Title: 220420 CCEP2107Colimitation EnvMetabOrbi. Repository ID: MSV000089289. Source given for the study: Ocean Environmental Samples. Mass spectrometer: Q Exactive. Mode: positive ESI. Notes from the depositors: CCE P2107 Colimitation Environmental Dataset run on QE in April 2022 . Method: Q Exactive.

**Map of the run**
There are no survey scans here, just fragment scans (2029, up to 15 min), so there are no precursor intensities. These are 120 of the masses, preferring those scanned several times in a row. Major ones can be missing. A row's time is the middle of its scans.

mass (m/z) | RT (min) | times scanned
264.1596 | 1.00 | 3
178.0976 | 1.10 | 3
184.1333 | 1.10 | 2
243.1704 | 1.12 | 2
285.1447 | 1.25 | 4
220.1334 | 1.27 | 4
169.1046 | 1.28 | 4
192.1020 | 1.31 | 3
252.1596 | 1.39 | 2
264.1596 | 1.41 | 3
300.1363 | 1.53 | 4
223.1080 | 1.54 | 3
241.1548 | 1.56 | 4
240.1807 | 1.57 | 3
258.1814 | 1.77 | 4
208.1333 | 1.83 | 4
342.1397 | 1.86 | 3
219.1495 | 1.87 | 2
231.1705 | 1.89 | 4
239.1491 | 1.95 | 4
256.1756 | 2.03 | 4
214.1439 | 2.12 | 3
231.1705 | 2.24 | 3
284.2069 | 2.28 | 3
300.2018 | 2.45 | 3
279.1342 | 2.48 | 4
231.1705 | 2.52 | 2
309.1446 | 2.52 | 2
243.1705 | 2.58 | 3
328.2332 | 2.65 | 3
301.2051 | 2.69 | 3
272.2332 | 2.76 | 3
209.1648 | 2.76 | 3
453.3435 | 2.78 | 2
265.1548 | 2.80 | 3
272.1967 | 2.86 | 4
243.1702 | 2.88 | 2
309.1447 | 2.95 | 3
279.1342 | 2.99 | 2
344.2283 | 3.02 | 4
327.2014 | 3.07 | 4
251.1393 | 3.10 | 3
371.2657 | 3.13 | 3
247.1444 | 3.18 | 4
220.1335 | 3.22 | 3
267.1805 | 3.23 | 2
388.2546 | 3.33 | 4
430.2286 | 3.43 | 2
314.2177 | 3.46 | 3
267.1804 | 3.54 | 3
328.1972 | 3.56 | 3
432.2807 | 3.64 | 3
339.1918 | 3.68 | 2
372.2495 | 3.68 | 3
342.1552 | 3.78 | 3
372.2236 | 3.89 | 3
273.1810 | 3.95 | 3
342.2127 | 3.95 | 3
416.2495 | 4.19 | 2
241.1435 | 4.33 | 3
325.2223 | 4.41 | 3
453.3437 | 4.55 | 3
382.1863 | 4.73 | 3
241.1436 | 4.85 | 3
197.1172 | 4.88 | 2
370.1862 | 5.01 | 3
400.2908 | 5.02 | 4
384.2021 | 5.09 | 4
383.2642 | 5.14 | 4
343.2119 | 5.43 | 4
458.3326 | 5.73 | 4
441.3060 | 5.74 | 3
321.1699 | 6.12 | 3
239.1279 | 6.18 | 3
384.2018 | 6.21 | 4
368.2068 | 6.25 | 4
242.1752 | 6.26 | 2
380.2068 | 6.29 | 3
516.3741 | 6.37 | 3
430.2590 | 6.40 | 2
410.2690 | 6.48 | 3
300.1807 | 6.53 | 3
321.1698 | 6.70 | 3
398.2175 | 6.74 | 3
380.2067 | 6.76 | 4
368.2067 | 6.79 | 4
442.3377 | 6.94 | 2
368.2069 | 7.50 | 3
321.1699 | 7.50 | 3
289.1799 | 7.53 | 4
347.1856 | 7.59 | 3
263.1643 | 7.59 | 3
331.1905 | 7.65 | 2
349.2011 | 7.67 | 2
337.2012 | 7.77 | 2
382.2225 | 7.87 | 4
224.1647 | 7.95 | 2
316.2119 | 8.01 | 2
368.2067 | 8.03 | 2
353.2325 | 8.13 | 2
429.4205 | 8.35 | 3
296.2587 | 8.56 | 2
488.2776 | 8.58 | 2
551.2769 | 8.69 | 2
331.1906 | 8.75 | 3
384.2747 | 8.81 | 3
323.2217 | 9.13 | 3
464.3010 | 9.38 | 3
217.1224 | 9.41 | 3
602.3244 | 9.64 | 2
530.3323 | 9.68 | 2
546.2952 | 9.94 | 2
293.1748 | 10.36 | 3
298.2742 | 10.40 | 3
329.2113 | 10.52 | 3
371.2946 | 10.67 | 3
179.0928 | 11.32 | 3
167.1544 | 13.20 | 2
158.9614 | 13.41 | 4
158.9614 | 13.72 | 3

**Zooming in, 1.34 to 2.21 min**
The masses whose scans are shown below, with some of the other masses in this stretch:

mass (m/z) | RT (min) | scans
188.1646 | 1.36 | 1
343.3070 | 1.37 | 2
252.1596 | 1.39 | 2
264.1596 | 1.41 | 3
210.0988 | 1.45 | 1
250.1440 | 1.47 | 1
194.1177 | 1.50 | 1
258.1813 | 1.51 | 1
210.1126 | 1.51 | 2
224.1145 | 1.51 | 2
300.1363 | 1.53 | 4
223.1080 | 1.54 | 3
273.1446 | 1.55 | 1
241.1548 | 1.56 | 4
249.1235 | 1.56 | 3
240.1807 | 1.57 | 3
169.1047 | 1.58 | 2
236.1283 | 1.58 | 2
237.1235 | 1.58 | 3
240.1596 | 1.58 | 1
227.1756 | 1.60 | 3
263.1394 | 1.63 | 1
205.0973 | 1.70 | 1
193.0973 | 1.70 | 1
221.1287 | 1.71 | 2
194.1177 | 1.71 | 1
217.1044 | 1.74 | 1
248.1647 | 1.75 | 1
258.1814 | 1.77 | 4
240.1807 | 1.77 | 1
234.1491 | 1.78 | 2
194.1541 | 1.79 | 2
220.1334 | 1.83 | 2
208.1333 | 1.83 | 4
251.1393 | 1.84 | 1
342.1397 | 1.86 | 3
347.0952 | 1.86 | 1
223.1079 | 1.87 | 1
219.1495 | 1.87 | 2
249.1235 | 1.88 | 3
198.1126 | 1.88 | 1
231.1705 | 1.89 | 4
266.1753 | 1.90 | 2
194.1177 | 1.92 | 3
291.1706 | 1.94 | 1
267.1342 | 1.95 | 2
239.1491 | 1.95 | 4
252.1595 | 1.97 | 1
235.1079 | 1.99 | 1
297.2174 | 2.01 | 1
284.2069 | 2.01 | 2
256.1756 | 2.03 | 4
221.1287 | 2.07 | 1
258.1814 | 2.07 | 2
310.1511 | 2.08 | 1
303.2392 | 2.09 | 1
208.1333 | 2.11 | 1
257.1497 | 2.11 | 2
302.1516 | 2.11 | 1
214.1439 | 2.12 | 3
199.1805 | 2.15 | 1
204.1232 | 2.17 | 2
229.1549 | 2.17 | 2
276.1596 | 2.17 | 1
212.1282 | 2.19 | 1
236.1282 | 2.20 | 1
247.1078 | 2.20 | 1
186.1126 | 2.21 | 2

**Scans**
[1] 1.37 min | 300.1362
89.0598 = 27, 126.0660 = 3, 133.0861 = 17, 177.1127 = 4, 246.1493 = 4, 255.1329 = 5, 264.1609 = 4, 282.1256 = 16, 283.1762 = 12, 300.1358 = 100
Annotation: Neutral losses: H2O to 282.1256. Small ions: 89.0598 C4H9O2+. Often a marker: 89.0598 (polyethylene glycol unit); isomers are possible. Ranked ion formulas (unconfirmed): C14H23NO4P+, score 0.89. If right, neutral C14H22NO4P, [M+H]+. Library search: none.

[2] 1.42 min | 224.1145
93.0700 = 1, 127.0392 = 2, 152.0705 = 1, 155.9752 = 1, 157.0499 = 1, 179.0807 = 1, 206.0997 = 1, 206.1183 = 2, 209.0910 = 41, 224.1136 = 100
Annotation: C9H14N5O2+; most likely C9H13N5O2 as [M+H]+. No structure assigned. A better scan would help confirm this. Estimated probability 0.76.
Assigned peaks: 209.0910 C8H11N5O2+•; 224.1136 precursor
Chance of each structure for C9H13N5O2 [M+H]+: 8-(dimethylamino)-3,7-dimethylpurine-2,6-dione, CN(C)c1nc2c(c(=O)[nH]c(=O)n2C)n1C, p=0.09; 8-(dimethylamino)-1,3-dimethyl-7H-purine-2,6-dione, CN(C)c1nc2c([nH]1)c(=O)n(C)c(=O)n2C, p=0.05; none of these, p=0.86

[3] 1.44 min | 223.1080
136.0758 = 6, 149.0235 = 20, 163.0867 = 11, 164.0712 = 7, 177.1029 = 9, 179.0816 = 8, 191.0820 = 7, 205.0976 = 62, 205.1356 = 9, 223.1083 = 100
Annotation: Ion formula C11H15N2O3+; adduct and structure open. Estimated probability 1.00.
Assigned peaks: 136.0758 C8H10NO+ (C3H5NO2 lost); 149.0235 C8H5O3+ (C3H10N2 lost); 163.0867 C9H11N2O+ (C2H4O2 lost); 164.0712 C9H10NO2+ (C2H5NO lost); 177.1029 C10H13N2O+ (CH2O2 lost); 179.0816 C9H11N2O2+ (C2H4O lost); 191.0820 C10H11N2O2+ (CH4O lost); 205.0976 C11H13N2O2+ (H2O lost); 223.1083 precursor

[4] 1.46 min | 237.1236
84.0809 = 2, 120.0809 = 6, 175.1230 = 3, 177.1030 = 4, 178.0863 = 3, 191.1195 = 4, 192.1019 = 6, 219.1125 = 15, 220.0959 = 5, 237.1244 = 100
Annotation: Ion formula C12H17N2O3+; adduct and structure open. Estimated probability 1.00.
Assigned peaks: 84.0809 C5H10N+; 120.0809 C8H10N+; 175.1230 C11H15N2+ (CH2O3 lost); 177.1030 C10H13N2O+ (C2H4O2 lost); 178.0863 C10H12NO2+ (C2H5NO lost); 192.1019 C11H14NO2+ (CH3NO lost); 219.1125 C12H15N2O2+ (H2O lost); 237.1244 precursor

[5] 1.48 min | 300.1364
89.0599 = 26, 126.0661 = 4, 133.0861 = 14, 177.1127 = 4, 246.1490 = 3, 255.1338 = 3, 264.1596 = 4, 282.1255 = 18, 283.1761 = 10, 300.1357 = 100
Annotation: Neutral losses: H2O to 282.1255. Small ions: 89.0599 C4H9O2+. Often a marker: 89.0599 (polyethylene glycol unit); isomers are possible. Ranked ion formulas (unconfirmed): C14H23NO4P+, score 0.80. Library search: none.

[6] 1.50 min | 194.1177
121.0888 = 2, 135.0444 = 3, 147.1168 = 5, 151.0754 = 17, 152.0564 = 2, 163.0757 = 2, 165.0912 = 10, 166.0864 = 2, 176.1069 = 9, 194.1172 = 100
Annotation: Ion formula C11H16NO2+; adduct and structure open. Estimated probability 1.00. Class: Tetrahydroisoquinolines.
Assigned peaks: 135.0444 C8H7O2+ (C3H9N lost); 151.0754 C9H11O2+ (C2H5N lost); 163.0757 C10H11O2+ (CH5N lost); 165.0912 C10H13O2+ (CH3N lost); 166.0864 C9H12NO2+ (C2H4 lost); 176.1069 C11H14NO+ (H2O lost); 194.1172 precursor

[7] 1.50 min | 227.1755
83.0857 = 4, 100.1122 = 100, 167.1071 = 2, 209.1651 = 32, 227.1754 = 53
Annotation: Ion formula C12H23N2O2+; adduct and structure open. Estimated probability 1.00.
Assigned peaks: 100.1122 C6H14N+; 209.1651 C12H21N2O+ (H2O lost); 227.1754 precursor

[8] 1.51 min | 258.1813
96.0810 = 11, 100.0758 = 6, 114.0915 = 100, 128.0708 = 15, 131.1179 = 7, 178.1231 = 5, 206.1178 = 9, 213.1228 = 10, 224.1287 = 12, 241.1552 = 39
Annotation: C12H24N3O3+; most likely C12H23N3O3 as [M+H]+. No structure assigned. Estimated probability 0.94. Class: Fatty Acyls.
Assigned peaks: 96.0810 C6H10N+; 100.0758 C5H10NO+; 114.0915 C6H12NO+; 128.0708 C6H10NO2+; 131.1179 C6H15N2O+; 178.1231 C11H16NO+; 213.1228 C10H17N2O3+ (C2H7N lost); 241.1552 C12H21N2O3+ (NH3 lost)
Chance of each structure for C12H23N3O3 [M+H]+: NC(=O)CCCCCNC(=O)CCCCC(N)=O (in silico), p=0.18; none of these, p=0.82

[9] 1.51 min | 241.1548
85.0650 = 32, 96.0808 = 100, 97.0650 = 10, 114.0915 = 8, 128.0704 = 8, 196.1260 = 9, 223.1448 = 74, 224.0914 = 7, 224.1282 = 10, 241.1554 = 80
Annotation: Appears at about the same time as scan 8, and the two masses fit one molecule, C12H23N3O3, as [M+H]+ there and [M+H-NH3]+ here. So this ion is probably C12H21N2O3+.
Assigned peaks: 85.0650 C5H9O+; 96.0808 C6H10N+; 97.0650 C6H9O+; 114.0915 C6H12NO+; 128.0704 C6H10NO2+; 223.1448 C12H19N2O2+ (H2O lost); 224.1282 C12H18NO3+ (NH3 lost); 241.1554 precursor

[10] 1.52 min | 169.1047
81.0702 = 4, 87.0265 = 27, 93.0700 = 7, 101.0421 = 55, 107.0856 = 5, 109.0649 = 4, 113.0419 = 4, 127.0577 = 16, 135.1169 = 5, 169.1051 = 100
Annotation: Ion formula C10H17S+; adduct and structure open. Estimated probability 1.00.
Assigned peaks: 81.0702 C6H9+ (C4H8S lost); 87.0265 C4H7S+ (C6H10 lost); 93.0700 C7H9+ (C3H8S lost); 101.0421 C5H9S+ (C5H8 lost); 107.0856 C8H11+ (C2H6S lost); 113.0419 C6H9S+ (C4H8 lost); 127.0577 C7H11S+ (C3H6 lost); 135.1169 C10H15+ (H2S lost); 169.1051 precursor

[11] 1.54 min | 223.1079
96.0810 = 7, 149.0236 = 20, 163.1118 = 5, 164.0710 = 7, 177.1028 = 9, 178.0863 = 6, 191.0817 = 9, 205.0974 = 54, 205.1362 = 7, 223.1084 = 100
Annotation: Ion formula C11H15N2O3+; adduct and structure open. Estimated probability 1.00.
Assigned peaks: 96.0810 C6H10N+; 149.0236 C8H5O3+ (C3H10N2 lost); 164.0710 C9H10NO2+ (C2H5NO lost); 177.1028 C10H13N2O+ (CH2O2 lost); 178.0863 C10H12NO2+ (CH3NO lost); 191.0817 C10H11N2O2+ (CH4O lost); 205.0974 C11H13N2O2+ (H2O lost); 223.1084 precursor

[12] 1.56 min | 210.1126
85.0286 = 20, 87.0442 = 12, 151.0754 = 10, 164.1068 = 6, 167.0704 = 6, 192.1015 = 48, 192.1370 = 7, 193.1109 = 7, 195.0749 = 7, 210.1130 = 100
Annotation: C11H16NO3+; most likely C11H15NO3 as [M+H]+. No structure assigned. Estimated probability 0.85.
Assigned peaks: 85.0286 C4H5O2+; 87.0442 C4H7O2+; 151.0754 C9H11O2+ (C2H5NO lost); 164.1068 C10H14NO+ (CH2O2 lost); 167.0704 C9H11O3+ (C2H5N lost); 192.1015 C11H14NO2+ (H2O lost); 210.1130 precursor

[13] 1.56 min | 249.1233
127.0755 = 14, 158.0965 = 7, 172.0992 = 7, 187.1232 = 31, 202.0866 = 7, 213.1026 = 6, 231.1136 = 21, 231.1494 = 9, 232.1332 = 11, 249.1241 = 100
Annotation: C13H17N2O3+; most likely C13H16N2O3 as [M+H]+. No structure assigned. Estimated probability 0.85.
Assigned peaks: 127.0755 C7H11O2+; 158.0965 C11H12N+ (C2H5NO3 lost); 172.0992 C11H12N2+•; 187.1232 C12H15N2+ (CH2O3 lost); 202.0866 C12H12NO2+ (CH5NO lost); 213.1026 C13H13N2O+ (2 H2O lost); 231.1136 C13H15N2O2+ (H2O lost); 249.1241 precursor

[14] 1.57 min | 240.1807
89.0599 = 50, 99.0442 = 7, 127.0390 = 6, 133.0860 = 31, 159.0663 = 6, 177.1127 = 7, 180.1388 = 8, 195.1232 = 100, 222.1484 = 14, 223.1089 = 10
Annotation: C10H26NO5+; most likely C10H22O5 as [M+NH4]+. No structure assigned. Estimated probability 0.90. Class: Organooxygen compounds.
Assigned peaks: 89.0599 C4H9O2+; 99.0442 C5H7O2+; 177.1127 C8H17O4+; 195.1232 C8H19O5+ (C2H7N lost)
Chance of each structure for C10H22O5 [M+NH4]+: 3,6,9,12-Tetraoxatetradecan-1-ol, CCOCCOCCOCCOCCO, p=0.43; none of these, p=0.57

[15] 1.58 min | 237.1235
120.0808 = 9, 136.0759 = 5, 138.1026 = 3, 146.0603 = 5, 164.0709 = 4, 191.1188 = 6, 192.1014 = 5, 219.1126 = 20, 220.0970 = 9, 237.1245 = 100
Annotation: Ion formula C12H17N2O3+; adduct and structure open. Estimated probability 1.00.
Assigned peaks: 120.0808 C8H10N+; 136.0759 C8H10NO+; 146.0603 C9H8NO+ (C3H9NO2 lost); 164.0709 C9H10NO2+ (C3H7NO lost); 191.1188 C11H15N2O+ (CH2O2 lost); 192.1014 C11H14NO2+ (CH3NO lost); 219.1126 C12H15N2O2+ (H2O lost); 220.0970 C12H14NO3+ (NH3 lost); 237.1245 precursor

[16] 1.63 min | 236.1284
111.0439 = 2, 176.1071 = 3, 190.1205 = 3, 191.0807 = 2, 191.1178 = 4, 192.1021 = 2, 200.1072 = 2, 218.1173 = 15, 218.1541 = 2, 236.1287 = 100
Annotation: C13H18NO3+; most likely C13H17NO3 as [M+H]+. No structure assigned. Estimated probability 0.78.
Assigned peaks: 111.0439 C6H7O2+; 176.1071 C11H14NO+ (C2H4O2 lost); 192.1021 C11H14NO2+ (C2H4O lost); 200.1072 C13H14NO+ (2 H2O lost); 218.1173 C13H16NO2+ (H2O lost); 236.1287 precursor

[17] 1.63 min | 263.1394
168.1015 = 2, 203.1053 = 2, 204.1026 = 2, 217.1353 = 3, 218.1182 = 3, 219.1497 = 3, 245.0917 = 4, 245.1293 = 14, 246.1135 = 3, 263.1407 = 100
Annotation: Ion formula C14H19N2O3+; adduct and structure open. Estimated probability 0.91.
Assigned peaks: 168.1015 C9H14NO2+ (C5H5NO lost); 204.1026 C12H14NO2+ (C2H5NO lost); 218.1182 C13H16NO2+ (CH3NO lost); 219.1497 C13H19N2O+ (CO2 lost); 245.1293 C14H17N2O2+ (H2O lost); 246.1135 C14H16NO3+ (NH3 lost); 263.1407 precursor

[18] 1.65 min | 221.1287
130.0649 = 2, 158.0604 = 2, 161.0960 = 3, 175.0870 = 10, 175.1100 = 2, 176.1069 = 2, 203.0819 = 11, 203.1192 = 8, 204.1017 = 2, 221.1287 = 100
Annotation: Ion formula C12H17N2O2+; adduct and structure open. Estimated probability 0.99.
Assigned peaks: 130.0649 C9H8N+ (C3H9NO2 lost); 158.0604 C10H8NO+; 161.0960 C11H13O+ (CH4N2O lost); 175.0870 C10H11N2O+ (C2H6O lost); 176.1069 C11H14NO+ (CH3NO lost); 204.1017 C12H14NO2+ (NH3 lost); 221.1287 precursor

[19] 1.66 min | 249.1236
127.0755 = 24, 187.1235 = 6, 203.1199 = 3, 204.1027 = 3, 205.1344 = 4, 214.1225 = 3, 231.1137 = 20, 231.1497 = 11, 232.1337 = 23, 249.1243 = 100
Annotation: C13H17N2O3+; most likely C13H16N2O3 as [M+H]+. No structure assigned. Estimated probability 0.81.
Assigned peaks: 127.0755 C7H11O2+; 187.1235 C12H15N2+ (CH2O3 lost); 204.1027 C12H14NO2+ (CH3NO lost); 205.1344 C12H17N2O+ (CO2 lost); 231.1137 C13H15N2O2+ (H2O lost); 249.1243 precursor

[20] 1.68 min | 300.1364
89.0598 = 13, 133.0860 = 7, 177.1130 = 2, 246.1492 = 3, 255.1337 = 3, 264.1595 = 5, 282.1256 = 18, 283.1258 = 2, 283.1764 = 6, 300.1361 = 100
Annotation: Neutral losses: H2O to 282.1256. Small ions: 89.0598 C4H9O2+. Often a marker: 89.0598 (polyethylene glycol unit); isomers are possible. Ranked ion formulas (unconfirmed): C14H23NO4P+, score 0.70; C15H23ClNO3+, score 0.27. If right, neutral C14H22NO4P, [M+H]+. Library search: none.

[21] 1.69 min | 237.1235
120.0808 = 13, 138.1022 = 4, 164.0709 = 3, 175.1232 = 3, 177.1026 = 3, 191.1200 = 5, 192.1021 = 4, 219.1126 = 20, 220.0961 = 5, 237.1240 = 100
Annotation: Ion formula C12H17N2O3+; adduct and structure open. Estimated probability 0.99.
Assigned peaks: 120.0808 C8H10N+; 164.0709 C9H10NO2+ (C3H7NO lost); 175.1232 C11H15N2+ (CH2O3 lost); 177.1026 C10H13N2O+ (C2H4O2 lost); 192.1021 C11H14NO2+ (CH3NO lost); 219.1126 C12H15N2O2+ (H2O lost); 220.0961 C12H14NO3+ (NH3 lost); 237.1240 precursor

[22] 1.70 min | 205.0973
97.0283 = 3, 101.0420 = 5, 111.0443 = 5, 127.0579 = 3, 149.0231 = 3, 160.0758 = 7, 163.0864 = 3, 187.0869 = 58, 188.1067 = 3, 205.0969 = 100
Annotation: Ion formula C11H13N2O2+; adduct and structure open. Estimated probability 0.99.
Assigned peaks: 97.0283 C5H5O2+; 111.0443 C6H7O2+ (C5H6N2 lost); 160.0758 C10H10NO+ (CH3NO lost); 163.0864 C9H11N2O+ (C2H2O lost); 187.0869 C11H11N2O+ (H2O lost); 205.0969 precursor

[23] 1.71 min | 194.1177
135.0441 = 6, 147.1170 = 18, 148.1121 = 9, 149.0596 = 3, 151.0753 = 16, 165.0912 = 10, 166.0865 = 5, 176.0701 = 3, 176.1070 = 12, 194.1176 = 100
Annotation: Ion formula C11H16NO2+; adduct and structure open. Estimated probability 1.00.
Assigned peaks: 135.0441 C8H7O2+ (C3H9N lost); 148.1121 C10H14N+ (CH2O2 lost); 149.0596 C9H9O2+ (C2H7N lost); 151.0753 C9H11O2+ (C2H5N lost); 165.0912 C10H13O2+ (CH3N lost); 166.0865 C9H12NO2+ (C2H4 lost); 176.1070 C11H14NO+ (H2O lost); 194.1176 precursor

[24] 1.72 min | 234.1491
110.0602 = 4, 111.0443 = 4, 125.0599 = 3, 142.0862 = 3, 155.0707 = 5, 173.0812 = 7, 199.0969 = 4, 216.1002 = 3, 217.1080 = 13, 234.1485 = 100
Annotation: Best ion formula, uncertain: C14H20NO2+.

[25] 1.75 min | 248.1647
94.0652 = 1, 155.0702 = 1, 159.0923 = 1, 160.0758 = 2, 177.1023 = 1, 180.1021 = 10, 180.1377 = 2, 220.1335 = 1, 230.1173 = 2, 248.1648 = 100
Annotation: Ion formula C15H22NO2+; adduct and structure open. Estimated probability 0.99.
Assigned peaks: 94.0652 C6H8N+; 160.0758 C10H10NO+ (C5H12O lost); 180.1021 C10H14NO2+ (C5H8 lost); 180.1377 C11H18NO+ (C4H4O lost); 220.1335 C13H18NO2+ (C2H4 lost); 248.1648 precursor

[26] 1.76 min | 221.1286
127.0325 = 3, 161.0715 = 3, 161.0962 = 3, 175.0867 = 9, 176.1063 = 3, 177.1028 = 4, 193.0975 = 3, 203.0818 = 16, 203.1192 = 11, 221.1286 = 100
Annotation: Ion formula C12H17N2O2+; adduct and structure open. Estimated probability 0.99.
Assigned peaks: 161.0715 C9H9N2O+ (C3H8O lost); 161.0962 C11H13O+ (CH4N2O lost); 175.0867 C10H11N2O+ (C2H6O lost); 176.1063 C11H14NO+ (CH3NO lost); 177.1028 C10H13N2O+ (C2H4O lost); 193.0975 C10H13N2O2+ (C2H4 lost); 221.1286 precursor

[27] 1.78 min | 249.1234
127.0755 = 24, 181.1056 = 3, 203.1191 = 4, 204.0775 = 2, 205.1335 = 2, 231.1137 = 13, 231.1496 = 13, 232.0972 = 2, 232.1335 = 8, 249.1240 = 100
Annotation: Best ion formula, uncertain: C13H17N2O3+. A better scan would help confirm this. Estimated probability 0.80.
Assigned peaks: 127.0755 C7H11O2+; 205.1335 C12H17N2O+ (CO2 lost); 231.1137 C13H15N2O2+ (H2O lost); 232.0972 C13H14NO3+ (NH3 lost); 249.1240 precursor

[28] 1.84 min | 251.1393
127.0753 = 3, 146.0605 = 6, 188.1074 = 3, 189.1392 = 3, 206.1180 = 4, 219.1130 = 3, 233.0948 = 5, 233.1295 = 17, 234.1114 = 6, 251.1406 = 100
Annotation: Ion formula C13H19N2O3+; adduct and structure open. Estimated probability 0.99.
Assigned peaks: 127.0753 C7H11O2+; 146.0605 C9H8NO+; 188.1074 C12H14NO+ (CH5NO2 lost); 189.1392 C12H17N2+ (CH2O3 lost); 206.1180 C12H16NO2+ (CH3NO lost); 219.1130 C12H15N2O2+ (CH4O lost); 233.1295 C13H17N2O2+ (H2O lost); 251.1406 precursor

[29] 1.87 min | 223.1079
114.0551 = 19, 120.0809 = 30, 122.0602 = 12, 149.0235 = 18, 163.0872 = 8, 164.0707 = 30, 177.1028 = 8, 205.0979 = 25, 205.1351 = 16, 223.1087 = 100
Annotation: Ion formula C11H15N2O3+; adduct and structure open. Estimated probability 1.00.
Assigned peaks: 114.0551 C5H8NO2+; 120.0809 C8H10N+; 122.0602 C7H8NO+; 149.0235 C8H5O3+ (C3H10N2 lost); 163.0872 C9H11N2O+ (C2H4O2 lost); 164.0707 C9H10NO2+ (C2H5NO lost); 177.1028 C10H13N2O+ (CH2O2 lost); 205.0979 C11H13N2O2+ (H2O lost); 223.1087 precursor

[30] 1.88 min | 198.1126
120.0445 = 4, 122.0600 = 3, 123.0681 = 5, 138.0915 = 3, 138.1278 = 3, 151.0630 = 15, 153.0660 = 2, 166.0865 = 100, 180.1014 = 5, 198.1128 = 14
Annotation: Ion formula C10H16NO3+; adduct and structure open. Estimated probability 1.00.
Assigned peaks: 120.0445 C7H6NO+; 151.0630 C8H9NO2+•; 166.0865 C9H12NO2+ (CH4O lost); 180.1014 C10H14NO2+ (H2O lost); 198.1128 precursor

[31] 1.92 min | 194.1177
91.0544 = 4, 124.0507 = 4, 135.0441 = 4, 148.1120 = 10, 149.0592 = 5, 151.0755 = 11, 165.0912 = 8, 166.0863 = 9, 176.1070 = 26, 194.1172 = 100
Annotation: C11H16NO2+; most likely C11H15NO2 as [M+H]+. No structure assigned. Estimated probability 0.83.
Assigned peaks: 91.0544 C7H7+; 135.0441 C8H7O2+ (C3H9N lost); 148.1120 C10H14N+ (CH2O2 lost); 149.0592 C9H9O2+ (C2H7N lost); 151.0755 C9H11O2+ (C2H5N lost); 165.0912 C10H13O2+ (CH3N lost); 166.0863 C9H12NO2+ (C2H4 lost); 176.1070 C11H14NO+ (H2O lost); 194.1172 precursor

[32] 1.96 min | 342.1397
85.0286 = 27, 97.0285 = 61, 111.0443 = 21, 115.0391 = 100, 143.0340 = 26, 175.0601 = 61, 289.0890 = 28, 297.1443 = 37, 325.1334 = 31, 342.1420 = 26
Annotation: C12H24NO10+; most likely C12H20O10 as [M+NH4]+. No structure assigned. Estimated probability 0.91. Class: Organooxygen compounds.
Assigned peaks: 85.0286 C4H5O2+; 97.0285 C5H5O2+; 111.0443 C6H7O2+; 115.0391 C5H7O3+; 143.0340 C6H7O4+; 175.0601 C7H11O5+; 342.1420 precursor

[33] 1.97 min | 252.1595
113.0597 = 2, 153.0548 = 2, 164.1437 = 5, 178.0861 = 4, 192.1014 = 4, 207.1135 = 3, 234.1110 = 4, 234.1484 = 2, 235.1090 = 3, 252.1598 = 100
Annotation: Ion formula C14H22NO3+; adduct and structure open. Estimated probability 0.91.
Assigned peaks: 113.0597 C6H9O2+; 153.0548 C8H9O3+ (C6H13N lost); 164.1437 C11H18N+ (C3H4O3 lost); 178.0861 C10H12NO2+ (C4H10O lost); 192.1014 C11H14NO2+ (C3H8O lost); 234.1484 C14H20NO2+ (H2O lost); 252.1598 precursor

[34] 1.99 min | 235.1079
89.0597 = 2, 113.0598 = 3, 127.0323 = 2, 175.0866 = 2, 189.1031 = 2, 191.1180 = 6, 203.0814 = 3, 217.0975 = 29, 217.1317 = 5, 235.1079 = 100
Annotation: Ion formula C12H15N2O3+; adduct and structure open. Estimated probability 1.00.
Assigned peaks: 113.0598 C6H9O2+; 175.0866 C10H11N2O+ (C2H4O2 lost); 189.1031 C11H13N2O+ (CH2O2 lost); 191.1180 C11H15N2O+ (CO2 lost); 203.0814 C11H11N2O2+ (CH4O lost); 217.0975 C12H13N2O2+ (H2O lost); 235.1079 precursor

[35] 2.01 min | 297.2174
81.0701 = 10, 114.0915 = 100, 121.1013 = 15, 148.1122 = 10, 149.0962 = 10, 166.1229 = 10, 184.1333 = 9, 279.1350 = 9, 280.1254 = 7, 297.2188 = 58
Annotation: C16H29N2O3+ fits the precursor's mass; [M+H]+ of C16H28N2O3. Structure not assigned.
Assigned peaks: 81.0701 C6H9+; 114.0915 C6H12NO+; 148.1122 C10H14N+; 149.0962 C10H13O+; 166.1229 C10H16NO+; 184.1333 C10H18NO2+; 297.2188 precursor

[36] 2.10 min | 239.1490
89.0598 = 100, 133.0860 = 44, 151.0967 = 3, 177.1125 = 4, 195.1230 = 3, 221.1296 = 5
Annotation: Ion formula C10H23O6+; adduct and structure open. Estimated probability 1.00. Class: Organooxygen compounds.
Assigned peaks: 89.0598 C4H9O2+

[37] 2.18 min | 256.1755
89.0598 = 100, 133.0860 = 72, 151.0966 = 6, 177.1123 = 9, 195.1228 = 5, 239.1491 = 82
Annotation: C10H22O6, seen as [M+NH4]+; assigned to pentaethylene glycol, OCCOCCOCCOCCOCCO. Estimated probability 0.91.
Assigned peaks: 89.0598 C4H9O2+ (piece *CCOCCO); 151.0966 C6H15O4+ (piece *OCCOCCOCCO); 177.1123 C8H17O4+ (piece *CCOCCOCCOCCO); 195.1228 C8H19O5+ (piece *OCCOCCOCCOCCO); 239.1491 C10H23O6+ (NH3 lost)
Chance of each structure for C10H22O6 [M+NH4]+: pentaethylene glycol, OCCOCCOCCOCCOCCO, p=0.91; none of these, p=0.09

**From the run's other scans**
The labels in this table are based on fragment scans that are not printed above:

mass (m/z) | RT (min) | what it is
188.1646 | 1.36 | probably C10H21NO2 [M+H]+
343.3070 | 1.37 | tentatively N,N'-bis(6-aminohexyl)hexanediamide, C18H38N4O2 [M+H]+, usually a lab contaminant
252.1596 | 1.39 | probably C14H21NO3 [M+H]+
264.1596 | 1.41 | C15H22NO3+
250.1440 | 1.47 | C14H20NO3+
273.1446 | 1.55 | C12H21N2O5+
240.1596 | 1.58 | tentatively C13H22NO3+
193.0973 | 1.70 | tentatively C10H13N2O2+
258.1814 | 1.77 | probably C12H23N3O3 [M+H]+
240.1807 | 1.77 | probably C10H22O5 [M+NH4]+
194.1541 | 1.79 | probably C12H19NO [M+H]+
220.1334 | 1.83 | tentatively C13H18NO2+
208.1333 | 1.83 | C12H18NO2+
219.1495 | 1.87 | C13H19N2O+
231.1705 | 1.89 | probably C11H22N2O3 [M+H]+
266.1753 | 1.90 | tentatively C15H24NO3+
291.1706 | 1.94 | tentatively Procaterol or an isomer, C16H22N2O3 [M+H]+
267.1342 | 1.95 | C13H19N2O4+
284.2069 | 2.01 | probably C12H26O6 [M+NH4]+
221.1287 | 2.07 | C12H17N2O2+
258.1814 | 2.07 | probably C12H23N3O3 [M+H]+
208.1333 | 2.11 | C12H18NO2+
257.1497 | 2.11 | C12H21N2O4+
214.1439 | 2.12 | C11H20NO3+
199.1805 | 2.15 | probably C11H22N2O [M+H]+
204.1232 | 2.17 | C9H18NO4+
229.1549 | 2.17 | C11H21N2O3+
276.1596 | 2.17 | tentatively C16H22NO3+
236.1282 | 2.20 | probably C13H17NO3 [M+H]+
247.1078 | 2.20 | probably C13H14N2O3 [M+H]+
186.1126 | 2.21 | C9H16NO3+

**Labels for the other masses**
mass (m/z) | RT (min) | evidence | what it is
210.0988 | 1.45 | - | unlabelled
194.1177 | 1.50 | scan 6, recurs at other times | C11H16NO2+ (perhaps background, or a peak's tail)
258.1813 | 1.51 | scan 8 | probably C12H23N3O3 [M+H]+
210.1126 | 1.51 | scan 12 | probably C11H15NO3 [M+H]+
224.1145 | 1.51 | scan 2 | probably C9H13N5O2 [M+H]+
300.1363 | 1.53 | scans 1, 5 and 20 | unlabelled
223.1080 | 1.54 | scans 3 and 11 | C11H15N2O3+
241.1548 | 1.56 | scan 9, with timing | probably [M+H-NH3]+ of the molecule that gives 258.1813 (C12H23N3O3)
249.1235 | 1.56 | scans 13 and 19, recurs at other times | probably C13H16N2O3 [M+H]+ (perhaps background, or a peak's tail)
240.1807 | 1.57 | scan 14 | probably C10H22O5 [M+NH4]+
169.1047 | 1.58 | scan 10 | C10H17S+
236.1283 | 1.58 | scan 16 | probably C13H17NO3 [M+H]+
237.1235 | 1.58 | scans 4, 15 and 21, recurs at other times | C12H17N2O3+ (perhaps background, or a peak's tail)
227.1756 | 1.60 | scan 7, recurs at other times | C12H23N2O2+ (perhaps background, or a peak's tail)
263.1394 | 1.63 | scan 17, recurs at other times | C14H19N2O3+ (perhaps background, or a peak's tail)
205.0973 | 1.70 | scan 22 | C11H13N2O2+
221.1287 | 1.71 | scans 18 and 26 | C12H17N2O2+
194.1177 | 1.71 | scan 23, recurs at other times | C11H16NO2+ (perhaps background, or a peak's tail)
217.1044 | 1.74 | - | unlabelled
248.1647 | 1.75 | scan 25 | C15H22NO2+
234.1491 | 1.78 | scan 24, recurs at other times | tentatively C14H20NO2+ (perhaps background, or a peak's tail)
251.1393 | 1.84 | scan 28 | C13H19N2O3+
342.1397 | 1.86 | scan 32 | probably C12H20O10 [M+NH4]+
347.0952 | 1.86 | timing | probably [M+Na]+ of the molecule that gives 342.1397 (C12H20O10)
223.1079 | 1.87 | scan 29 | C11H15N2O3+
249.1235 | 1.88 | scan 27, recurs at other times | tentatively C13H17N2O3+ (perhaps background, or a peak's tail)
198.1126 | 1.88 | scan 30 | C10H16NO3+
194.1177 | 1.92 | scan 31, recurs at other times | probably C11H15NO2 [M+H]+ (perhaps background, or a peak's tail)
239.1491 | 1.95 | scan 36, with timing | probably [M+H]+ of the molecule that gives 256.1756 (pentaethylene glycol), usually a lab contaminant
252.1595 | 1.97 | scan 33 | C14H22NO3+
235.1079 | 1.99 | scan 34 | C12H15N2O3+
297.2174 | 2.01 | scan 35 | probably C16H28N2O3 [M+H]+
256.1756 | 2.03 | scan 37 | pentaethylene glycol, C10H22O6 [M+NH4]+, usually a lab contaminant
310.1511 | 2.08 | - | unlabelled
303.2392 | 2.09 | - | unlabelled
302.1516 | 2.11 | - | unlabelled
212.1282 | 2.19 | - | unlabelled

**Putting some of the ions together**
- At 1.51 min, 2 masses probably come from one molecule, C12H23N3O3: 258.1813 [M+H]+ and 241.1548 [M+H-NH3]+.
- At 1.86 min, 2 masses probably come from one molecule, C12H20O10: 342.1397 [M+NH4]+ and 347.0952 [M+Na]+.
- At 2.03 min, 2 masses probably come from one molecule, pentaethylene glycol (C10H22O6), usually a lab contaminant: 256.1756 [M+NH4]+ and 239.1491 [M+H]+.